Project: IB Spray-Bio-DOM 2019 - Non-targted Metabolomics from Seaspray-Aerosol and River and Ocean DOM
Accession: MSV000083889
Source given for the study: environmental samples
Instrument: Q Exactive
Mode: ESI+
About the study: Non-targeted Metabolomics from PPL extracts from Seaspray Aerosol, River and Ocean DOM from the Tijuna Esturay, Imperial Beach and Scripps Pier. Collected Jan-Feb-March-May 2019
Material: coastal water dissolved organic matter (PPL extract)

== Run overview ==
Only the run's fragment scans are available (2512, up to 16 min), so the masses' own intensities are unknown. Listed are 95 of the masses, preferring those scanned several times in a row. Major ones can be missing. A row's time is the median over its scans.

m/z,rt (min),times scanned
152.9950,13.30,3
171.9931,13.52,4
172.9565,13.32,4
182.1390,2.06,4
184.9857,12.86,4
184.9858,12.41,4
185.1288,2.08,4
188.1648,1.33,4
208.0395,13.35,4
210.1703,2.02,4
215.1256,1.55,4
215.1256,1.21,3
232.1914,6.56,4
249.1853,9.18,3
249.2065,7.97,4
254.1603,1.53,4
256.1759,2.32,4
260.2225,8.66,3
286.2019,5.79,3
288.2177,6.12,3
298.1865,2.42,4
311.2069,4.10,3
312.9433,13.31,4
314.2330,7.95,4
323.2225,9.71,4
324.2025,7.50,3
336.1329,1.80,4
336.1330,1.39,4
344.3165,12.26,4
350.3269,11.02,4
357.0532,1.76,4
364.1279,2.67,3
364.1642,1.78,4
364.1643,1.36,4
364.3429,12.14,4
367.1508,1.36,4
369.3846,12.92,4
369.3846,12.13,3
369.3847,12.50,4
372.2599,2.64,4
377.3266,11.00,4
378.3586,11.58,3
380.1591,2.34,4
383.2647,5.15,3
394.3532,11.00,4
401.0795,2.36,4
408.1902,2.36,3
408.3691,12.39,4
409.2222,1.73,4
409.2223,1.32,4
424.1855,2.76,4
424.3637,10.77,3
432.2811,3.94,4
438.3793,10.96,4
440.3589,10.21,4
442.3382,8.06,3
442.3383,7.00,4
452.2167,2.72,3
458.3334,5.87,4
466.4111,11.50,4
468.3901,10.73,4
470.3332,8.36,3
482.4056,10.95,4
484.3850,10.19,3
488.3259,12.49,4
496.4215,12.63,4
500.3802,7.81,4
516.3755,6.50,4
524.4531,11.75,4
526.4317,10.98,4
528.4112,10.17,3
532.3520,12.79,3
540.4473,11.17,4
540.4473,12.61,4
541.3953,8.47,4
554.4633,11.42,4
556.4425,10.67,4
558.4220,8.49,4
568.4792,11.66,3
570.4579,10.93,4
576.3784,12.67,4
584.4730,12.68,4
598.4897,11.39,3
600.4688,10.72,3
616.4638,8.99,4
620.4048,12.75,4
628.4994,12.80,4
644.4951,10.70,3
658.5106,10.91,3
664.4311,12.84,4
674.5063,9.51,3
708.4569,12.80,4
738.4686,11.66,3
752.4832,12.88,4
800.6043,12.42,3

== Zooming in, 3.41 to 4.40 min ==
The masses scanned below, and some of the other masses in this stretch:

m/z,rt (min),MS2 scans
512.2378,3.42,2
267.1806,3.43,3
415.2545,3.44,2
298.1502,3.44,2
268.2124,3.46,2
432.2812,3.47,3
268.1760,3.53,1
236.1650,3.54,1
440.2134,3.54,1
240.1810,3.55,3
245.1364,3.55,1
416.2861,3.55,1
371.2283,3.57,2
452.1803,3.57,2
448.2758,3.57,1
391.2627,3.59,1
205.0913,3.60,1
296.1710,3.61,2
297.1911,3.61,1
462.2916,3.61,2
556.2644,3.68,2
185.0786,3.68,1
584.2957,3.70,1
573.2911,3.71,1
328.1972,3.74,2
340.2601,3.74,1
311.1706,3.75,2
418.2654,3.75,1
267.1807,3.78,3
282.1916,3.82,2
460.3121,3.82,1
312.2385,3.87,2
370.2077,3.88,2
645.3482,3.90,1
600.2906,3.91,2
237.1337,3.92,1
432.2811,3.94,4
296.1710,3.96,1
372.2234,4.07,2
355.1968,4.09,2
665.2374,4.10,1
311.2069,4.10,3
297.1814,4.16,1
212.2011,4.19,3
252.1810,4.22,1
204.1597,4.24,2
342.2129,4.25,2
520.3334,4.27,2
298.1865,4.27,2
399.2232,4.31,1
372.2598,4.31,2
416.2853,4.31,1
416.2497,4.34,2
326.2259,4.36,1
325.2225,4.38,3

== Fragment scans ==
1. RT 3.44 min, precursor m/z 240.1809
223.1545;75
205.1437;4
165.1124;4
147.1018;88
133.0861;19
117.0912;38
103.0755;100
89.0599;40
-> [M+NH4]+ of C10H22O5; best candidate, uncertain: Tetraglyme, COCCOCCOCCOCCOC. Class: Organooxygen compounds.
Ranked candidates for C10H22O5 [M+NH4]+: Tetraglyme, COCCOCCOCCOCCOC: 0.64 | 2-[2-[2-(3-methoxypropoxy)ethoxy]ethoxy]ethanol, COCCCOCCOCCOCCO: 0.05 | OCCCOCCCOCCOCCO (in silico): 0.03 | not listed: 0.28
Peak assignments: 89.0599 C4H9O2+ | 103.0755 C5H11O2+ | 117.0912 C6H13O2+ | 147.1018 C7H15O3+ | 205.1437 C10H21O4+ | 223.1545 C10H23O5+

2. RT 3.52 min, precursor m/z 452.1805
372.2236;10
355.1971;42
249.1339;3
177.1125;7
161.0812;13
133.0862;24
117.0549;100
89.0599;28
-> Ion C15H34NO12S+, likely [M+NH4]+ of C15H30O12S; structure open.
Ranked candidates for C15H30O12S [M+NH4]+: COC(=O)COCCOCCOCCOCCOCCOCCOS(=O)(=O)O (in silico): 0.16 | not listed: 0.84
Peak assignments: 89.0599 C4H9O2+ | 117.0549 C5H9O3+ | 161.0812 C7H13O4+ | 177.1125 C8H17O4+ | 355.1971 C15H31O9+ | 372.2236 C15H34NO9+

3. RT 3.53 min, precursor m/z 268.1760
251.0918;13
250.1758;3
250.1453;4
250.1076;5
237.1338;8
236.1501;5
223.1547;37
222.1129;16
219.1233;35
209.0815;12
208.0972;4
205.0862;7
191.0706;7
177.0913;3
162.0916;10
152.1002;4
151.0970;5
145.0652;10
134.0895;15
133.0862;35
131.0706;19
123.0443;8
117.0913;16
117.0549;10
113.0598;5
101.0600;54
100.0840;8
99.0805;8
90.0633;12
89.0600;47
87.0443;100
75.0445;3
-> Ion C11H26NO6+, likely [M+NH4]+ of C11H22O6; structure open. This scan alone may not settle the call.
Peak assignments: 87.0443 C4H7O2+ | 89.0600 C4H9O2+ | 99.0805 C6H11O+ | 101.0600 C5H9O2+ | 113.0598 C6H9O2+ | 117.0549 C5H9O3+ | 117.0913 C6H13O2+ | 123.0443 C7H7O2+ | 131.0706 C6H11O3+ | 145.0652 C10H9O+ | 151.0970 C6H15O4+ | 219.1233 C10H19O5+ | 223.1547 C10H23O5+ | 236.1501 C10H22NO5+ | 237.1338 C10H21O6+

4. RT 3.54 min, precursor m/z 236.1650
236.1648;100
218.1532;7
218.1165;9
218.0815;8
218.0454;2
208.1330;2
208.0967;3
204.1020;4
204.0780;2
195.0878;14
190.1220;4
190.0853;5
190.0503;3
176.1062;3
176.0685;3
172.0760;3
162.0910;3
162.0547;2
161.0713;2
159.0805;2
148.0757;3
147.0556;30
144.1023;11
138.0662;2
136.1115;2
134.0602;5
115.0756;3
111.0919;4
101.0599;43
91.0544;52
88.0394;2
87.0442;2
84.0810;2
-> Ion C14H22NO2+, likely [M+H]+ of C14H21NO2; structure open. This scan alone may not settle the call.
Peak assignments: 91.0544 C7H7+ | 101.0599 C5H9O2+ | 115.0756 C6H11O2+ | 134.0602 C8H8NO+ | 144.1023 C7H14NO2+ | 148.0757 C9H10NO+ | 162.0910 C10H12NO+ | 190.1220 C12H16NO+ | 236.1648 C14H22NO2+ (precursor)

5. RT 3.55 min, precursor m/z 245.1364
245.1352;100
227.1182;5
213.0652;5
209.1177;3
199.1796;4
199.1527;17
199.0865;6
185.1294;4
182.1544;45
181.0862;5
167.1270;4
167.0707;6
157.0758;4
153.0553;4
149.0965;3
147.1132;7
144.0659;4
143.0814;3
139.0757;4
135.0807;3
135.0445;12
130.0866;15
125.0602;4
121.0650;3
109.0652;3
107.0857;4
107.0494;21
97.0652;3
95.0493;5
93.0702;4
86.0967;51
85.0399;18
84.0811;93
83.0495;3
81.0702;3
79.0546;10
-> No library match. No confident formula. Fragments with one fitting formula: 86.0967 C5H12N+, 85.0399 C3H5N2O+, 84.0811 C5H10N+, 79.0546 C6H7+. Possible markers: 86.0967 (leucine or isoleucine immonium), 84.0811 (lysine or pipecolate immonium).

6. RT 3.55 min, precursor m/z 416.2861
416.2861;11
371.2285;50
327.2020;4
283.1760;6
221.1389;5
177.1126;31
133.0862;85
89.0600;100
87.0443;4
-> Ion C18H42NO9+, likely [M+NH4]+ of C18H38O9; structure open.
Ranked candidates for C18H38O9 [M+NH4]+: 3,6,9,12,15,18,21,24-octaoxahexacosan-1-ol, CCOCCOCCOCCOCCOCCOCCOCCOCCO: 0.41 | not listed: 0.59
Peak assignments: 89.0600 C4H9O2+ | 177.1126 C8H17O4+ | 221.1389 C10H21O5+ | 283.1760 C12H27O7+ | 327.2020 C14H31O8+ | 371.2285 C16H35O9+ | 416.2861 C18H42NO9+ (precursor)

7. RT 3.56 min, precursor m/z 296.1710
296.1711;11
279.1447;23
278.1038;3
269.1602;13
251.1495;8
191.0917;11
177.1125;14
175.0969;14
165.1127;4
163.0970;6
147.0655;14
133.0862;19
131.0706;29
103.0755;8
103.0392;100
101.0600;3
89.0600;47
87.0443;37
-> [M+NH4]+ of C12H22O7; best candidate, uncertain: 1,4,7,10,13,16-hexaoxacyclooctadecan-2-one, O=C1COCCOCCOCCOCCOCCO1.
Ranked candidates for C12H22O7 [M+NH4]+: 1,4,7,10,13,16-hexaoxacyclooctadecan-2-one, O=C1COCCOCCOCCOCCOCCO1: 0.66 | not listed: 0.34
Peak assignments: 87.0443 C4H7O2+ | 89.0600 C4H9O2+ | 103.0392 C4H7O3+ | 103.0755 C5H11O2+ | 131.0706 C6H11O3+ | 147.0655 C6H11O4+ | 163.0970 C7H15O4+ | 175.0969 C8H15O4+ | 177.1125 C8H17O4+ | 191.0917 C8H15O5+ | 251.1495 C11H23O6+ | 269.1602 C11H25O7+ | 279.1447 C12H23O7+ | 296.1711 C12H26NO7+ (precursor)

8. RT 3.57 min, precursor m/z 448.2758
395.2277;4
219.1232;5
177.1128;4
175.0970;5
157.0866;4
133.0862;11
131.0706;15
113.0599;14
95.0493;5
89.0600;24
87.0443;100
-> Best ion formula, uncertain: C18H42NO11+.
Peak assignments: 87.0443 C4H7O2+ | 89.0600 C4H9O2+ | 95.0493 C6H7O+ | 113.0599 C6H9O2+ | 131.0706 C6H11O3+ | 175.0970 C8H15O4+ | 219.1232 C10H19O5+

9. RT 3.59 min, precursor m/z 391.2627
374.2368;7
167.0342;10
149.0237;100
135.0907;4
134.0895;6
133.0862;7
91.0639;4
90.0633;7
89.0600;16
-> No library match. Ranked ion formulas (unconfirmed): C19H39N2O4S+, score 0.89. Top candidate: [M+H]+ of C19H38N2O4S. Assuming C19H39N2O4S+: assigned ions: 374.2368 C19H36NO4S+, 167.0342 C8H7O4+, 149.0237 C8H5O3+.

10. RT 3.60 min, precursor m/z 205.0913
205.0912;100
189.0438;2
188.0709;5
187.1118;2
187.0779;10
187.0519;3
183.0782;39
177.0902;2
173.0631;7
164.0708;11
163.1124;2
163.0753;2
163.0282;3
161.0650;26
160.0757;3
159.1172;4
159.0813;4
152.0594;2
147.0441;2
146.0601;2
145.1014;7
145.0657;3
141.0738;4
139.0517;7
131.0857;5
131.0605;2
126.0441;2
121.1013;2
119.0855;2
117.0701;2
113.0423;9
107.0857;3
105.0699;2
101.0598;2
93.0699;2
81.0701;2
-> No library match. No confident formula. Fragments with one fitting formula: 159.1172 C12H15+, 145.1014 C11H13+, 131.0857 C10H11+, 81.0701 C6H9+.

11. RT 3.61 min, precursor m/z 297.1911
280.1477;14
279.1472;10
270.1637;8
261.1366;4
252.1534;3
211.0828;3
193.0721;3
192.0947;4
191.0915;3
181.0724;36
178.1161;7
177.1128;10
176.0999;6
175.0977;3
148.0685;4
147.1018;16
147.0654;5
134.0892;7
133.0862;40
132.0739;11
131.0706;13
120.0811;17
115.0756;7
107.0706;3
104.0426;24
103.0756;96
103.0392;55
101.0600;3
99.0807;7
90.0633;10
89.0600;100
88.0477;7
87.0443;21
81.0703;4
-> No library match. Ranked ion formulas (unconfirmed): C13H29O7+, score 0.32. Fragments with one fitting formula: 147.1018 C7H15O3+, 120.0811 C8H10N+, 103.0756 C5H11O2+, 89.0600 C4H9O2+, 87.0443 C4H7O2+. Possible markers: 120.0811 (phenylalanine immonium), 89.0600 (polyethylene glycol unit).

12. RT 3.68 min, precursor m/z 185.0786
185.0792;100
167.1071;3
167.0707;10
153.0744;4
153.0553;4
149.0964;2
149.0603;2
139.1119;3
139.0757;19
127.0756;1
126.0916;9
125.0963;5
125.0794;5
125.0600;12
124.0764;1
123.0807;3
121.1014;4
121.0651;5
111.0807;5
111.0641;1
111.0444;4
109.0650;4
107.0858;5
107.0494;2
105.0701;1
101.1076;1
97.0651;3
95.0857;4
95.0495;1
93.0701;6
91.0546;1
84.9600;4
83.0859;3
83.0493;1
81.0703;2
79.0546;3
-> The ion is C7H14NaO4+. This ion alone may not settle the call.

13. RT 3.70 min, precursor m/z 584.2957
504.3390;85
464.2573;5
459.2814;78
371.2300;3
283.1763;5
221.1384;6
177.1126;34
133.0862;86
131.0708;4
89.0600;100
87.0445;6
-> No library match. No confident formula. Losses from the precursor: SO3 to 504.3390. Fragments with one fitting formula: 89.0600 C4H9O2+, 87.0445 C4H7O2+. Possible markers: 89.0600 (polyethylene glycol unit).

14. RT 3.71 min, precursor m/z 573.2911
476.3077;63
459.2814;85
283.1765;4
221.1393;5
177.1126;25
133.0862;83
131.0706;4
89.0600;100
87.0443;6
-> Best ion formula, uncertain: C20H49N2O14S+. This ion alone may not settle the call.
Peak assignments: 87.0443 C4H7O2+ | 89.0600 C4H9O2+ | 131.0706 C6H11O3+ | 177.1126 C8H17O4+ | 221.1393 C10H21O5+

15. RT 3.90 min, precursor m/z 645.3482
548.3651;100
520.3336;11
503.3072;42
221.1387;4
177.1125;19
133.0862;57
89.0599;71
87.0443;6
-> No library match. No confident formula. Fragments with one fitting formula: 89.0599 C4H9O2+, 87.0443 C4H7O2+. Possible markers: 89.0599 (polyethylene glycol unit).

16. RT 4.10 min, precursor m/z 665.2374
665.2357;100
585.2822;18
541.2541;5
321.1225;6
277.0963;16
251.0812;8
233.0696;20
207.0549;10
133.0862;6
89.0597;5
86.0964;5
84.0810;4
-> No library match. No confident formula. Fragments with one fitting formula: 89.0597 C4H9O2+, 86.0964 C5H12N+, 84.0810 C5H10N+. Possible markers: 89.0597 (polyethylene glycol unit), 86.0964 (leucine or isoleucine immonium), 84.0810 (lysine or pipecolate immonium).

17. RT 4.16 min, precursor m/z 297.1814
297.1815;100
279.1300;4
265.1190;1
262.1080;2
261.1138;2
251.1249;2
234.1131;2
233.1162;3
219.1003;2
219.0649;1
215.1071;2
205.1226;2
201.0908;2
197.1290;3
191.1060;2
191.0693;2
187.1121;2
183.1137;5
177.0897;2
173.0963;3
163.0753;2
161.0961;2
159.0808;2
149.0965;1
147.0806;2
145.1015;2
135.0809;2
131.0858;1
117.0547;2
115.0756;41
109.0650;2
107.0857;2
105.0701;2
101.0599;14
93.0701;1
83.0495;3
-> Best ion formula, uncertain: C15H25N2O4+.
Peak assignments: 83.0495 C5H7O+ | 101.0599 C5H9O2+ | 105.0701 C8H9+ | 107.0857 C8H11+ | 109.0650 C7H9O+ | 115.0756 C6H11O2+ | 117.0547 C5H9O3+ | 135.0809 C9H11O+ | 145.1015 C11H13+ | 159.0808 C11H11O+ | 163.0753 C10H11O2+ | 173.0963 C12H13O+ | 183.1137 C9H15N2O2+ | 187.1121 C13H15O+ | 197.1290 C10H17N2O2+ | 201.0908 C13H13O2+ | 205.1226 C13H17O2+ | 215.1071 C14H15O2+ | 234.1131 C13H16NO3+ | 297.1815 C15H25N2O4+ (precursor)

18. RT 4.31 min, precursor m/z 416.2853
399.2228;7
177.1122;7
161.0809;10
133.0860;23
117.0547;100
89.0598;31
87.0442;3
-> Ion C18H42NO9+, likely [M+NH4]+ of C18H38O9; structure open.
Peak assignments: 89.0598 C4H9O2+ | 117.0547 C5H9O3+ | 161.0809 C7H13O4+ | 177.1122 C8H17O4+

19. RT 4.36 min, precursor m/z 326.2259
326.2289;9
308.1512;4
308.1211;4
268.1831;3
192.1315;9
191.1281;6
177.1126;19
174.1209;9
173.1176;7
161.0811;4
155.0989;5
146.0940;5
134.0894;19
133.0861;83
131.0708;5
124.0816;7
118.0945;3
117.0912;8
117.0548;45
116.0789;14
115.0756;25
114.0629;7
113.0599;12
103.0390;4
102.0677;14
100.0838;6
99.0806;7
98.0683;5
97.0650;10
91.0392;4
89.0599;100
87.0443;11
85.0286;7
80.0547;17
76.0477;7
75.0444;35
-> Ion C15H33O7+, likely [M+H]+ of C15H32O7; structure open. The selected precursor is its M+1 isotope peak.

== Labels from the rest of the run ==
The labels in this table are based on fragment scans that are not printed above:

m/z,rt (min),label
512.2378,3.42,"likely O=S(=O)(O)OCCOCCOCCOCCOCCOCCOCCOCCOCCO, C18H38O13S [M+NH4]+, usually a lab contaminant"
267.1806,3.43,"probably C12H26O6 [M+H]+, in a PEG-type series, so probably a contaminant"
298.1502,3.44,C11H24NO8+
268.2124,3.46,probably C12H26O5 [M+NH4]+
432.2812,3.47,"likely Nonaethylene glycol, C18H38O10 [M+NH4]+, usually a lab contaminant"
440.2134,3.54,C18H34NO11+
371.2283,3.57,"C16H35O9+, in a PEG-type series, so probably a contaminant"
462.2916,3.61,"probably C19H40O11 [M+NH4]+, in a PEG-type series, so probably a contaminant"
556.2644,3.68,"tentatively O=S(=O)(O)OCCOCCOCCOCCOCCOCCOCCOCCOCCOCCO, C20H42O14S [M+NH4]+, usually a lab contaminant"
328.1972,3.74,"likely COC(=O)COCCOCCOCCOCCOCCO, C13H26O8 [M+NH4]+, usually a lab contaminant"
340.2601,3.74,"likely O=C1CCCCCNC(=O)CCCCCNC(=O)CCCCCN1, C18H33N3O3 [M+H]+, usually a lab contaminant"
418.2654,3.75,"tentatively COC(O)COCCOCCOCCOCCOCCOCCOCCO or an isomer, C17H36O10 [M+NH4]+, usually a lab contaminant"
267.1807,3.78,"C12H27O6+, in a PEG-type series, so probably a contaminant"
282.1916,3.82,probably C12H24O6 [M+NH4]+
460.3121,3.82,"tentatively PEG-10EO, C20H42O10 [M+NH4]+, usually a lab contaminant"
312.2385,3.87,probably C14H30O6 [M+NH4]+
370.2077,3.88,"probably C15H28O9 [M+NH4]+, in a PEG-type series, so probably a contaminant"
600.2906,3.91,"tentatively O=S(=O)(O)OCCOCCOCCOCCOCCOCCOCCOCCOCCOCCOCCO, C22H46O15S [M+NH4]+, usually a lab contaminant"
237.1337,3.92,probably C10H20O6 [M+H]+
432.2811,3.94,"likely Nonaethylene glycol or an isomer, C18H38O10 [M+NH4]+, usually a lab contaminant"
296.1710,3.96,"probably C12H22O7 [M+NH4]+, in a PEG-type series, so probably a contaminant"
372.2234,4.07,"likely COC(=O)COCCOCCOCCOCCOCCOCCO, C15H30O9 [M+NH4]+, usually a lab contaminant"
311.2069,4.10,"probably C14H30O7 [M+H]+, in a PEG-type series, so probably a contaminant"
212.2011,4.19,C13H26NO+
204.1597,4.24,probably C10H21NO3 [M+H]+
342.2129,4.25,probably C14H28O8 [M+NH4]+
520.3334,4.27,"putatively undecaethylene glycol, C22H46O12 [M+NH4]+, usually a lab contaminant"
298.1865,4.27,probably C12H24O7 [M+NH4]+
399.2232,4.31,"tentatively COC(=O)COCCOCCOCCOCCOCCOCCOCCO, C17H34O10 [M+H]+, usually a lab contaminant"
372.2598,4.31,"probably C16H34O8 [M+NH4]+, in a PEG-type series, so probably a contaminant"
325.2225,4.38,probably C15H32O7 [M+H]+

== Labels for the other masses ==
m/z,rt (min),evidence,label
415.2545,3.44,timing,"probably [M+H]+ of the molecule that gives 432.2812 (likely Nonaethylene glycol), usually a lab contaminant"
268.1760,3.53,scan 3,"probably C11H22O6 [M+NH4]+, in a PEG-type series, so probably a contaminant"
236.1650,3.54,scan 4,probably C14H21NO2 [M+H]+
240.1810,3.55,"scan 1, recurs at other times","tentatively Tetraglyme, C10H22O5 [M+NH4]+, usually a lab contaminant (perhaps background, or a peak's tail)"
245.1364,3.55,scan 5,not assigned
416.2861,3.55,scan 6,"probably C18H38O9 [M+NH4]+, in a PEG-type series, so probably a contaminant"
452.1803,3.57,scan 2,"probably C15H30O12S [M+NH4]+, in a PEG-type series, so probably a contaminant"
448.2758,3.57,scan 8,tentatively C18H42NO11+
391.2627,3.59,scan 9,not assigned
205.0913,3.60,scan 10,not assigned
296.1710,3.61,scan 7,"tentatively 1,4,7,10,13,16-hexaoxacyclooctadecan-2-one, C12H22O7 [M+NH4]+, usually a lab contaminant"
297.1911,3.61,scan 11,not assigned
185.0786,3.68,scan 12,probably C7H14NaO4+
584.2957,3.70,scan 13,not assigned
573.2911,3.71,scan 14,tentatively C20H49N2O14S+
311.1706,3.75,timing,"probably [M+H]+ of the molecule that gives 328.1972 (likely COC(=O)COCCOCCOCCOCCOCCO), usually a lab contaminant"
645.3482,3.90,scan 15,not assigned
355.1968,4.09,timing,"probably [M+H]+ of the molecule that gives 372.2234 (likely COC(=O)COCCOCCOCCOCCOCCOCCO), usually a lab contaminant"
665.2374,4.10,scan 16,not assigned
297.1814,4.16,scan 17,tentatively C15H25N2O4+
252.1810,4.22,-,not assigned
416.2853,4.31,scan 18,"probably C18H38O9 [M+NH4]+, in a PEG-type series, so probably a contaminant"
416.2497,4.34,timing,"probably [M+NH4]+ of the molecule that gives 399.2232 (tentatively COC(=O)COCCOCCOCCOCCOCCOCCOCCO), usually a lab contaminant"
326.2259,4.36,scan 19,perhaps an isotope peak of C15H33O7+

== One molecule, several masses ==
- At 3.47 min, 2 masses probably come from one molecule, likely Nonaethylene glycol (C18H38O10), usually a lab contaminant: 432.2812 [M+NH4]+ and 415.2545 [M+H]+.
- At 3.74 min, 2 masses probably come from one molecule, likely COC(=O)COCCOCCOCCOCCOCCO (C13H26O8), usually a lab contaminant: 328.1972 [M+NH4]+ and 311.1706 [M+H]+.
- At 4.07 min, 2 masses probably come from one molecule, likely COC(=O)COCCOCCOCCOCCOCCOCCO (C15H30O9), usually a lab contaminant: 372.2234 [M+NH4]+ and 355.1968 [M+H]+.
- At 4.31 min, 2 masses probably come from one molecule, tentatively COC(=O)COCCOCCOCCOCCOCCOCCOCCO (C17H34O10), usually a lab contaminant: 399.2232 [M+H]+ and 416.2497 [M+NH4]+.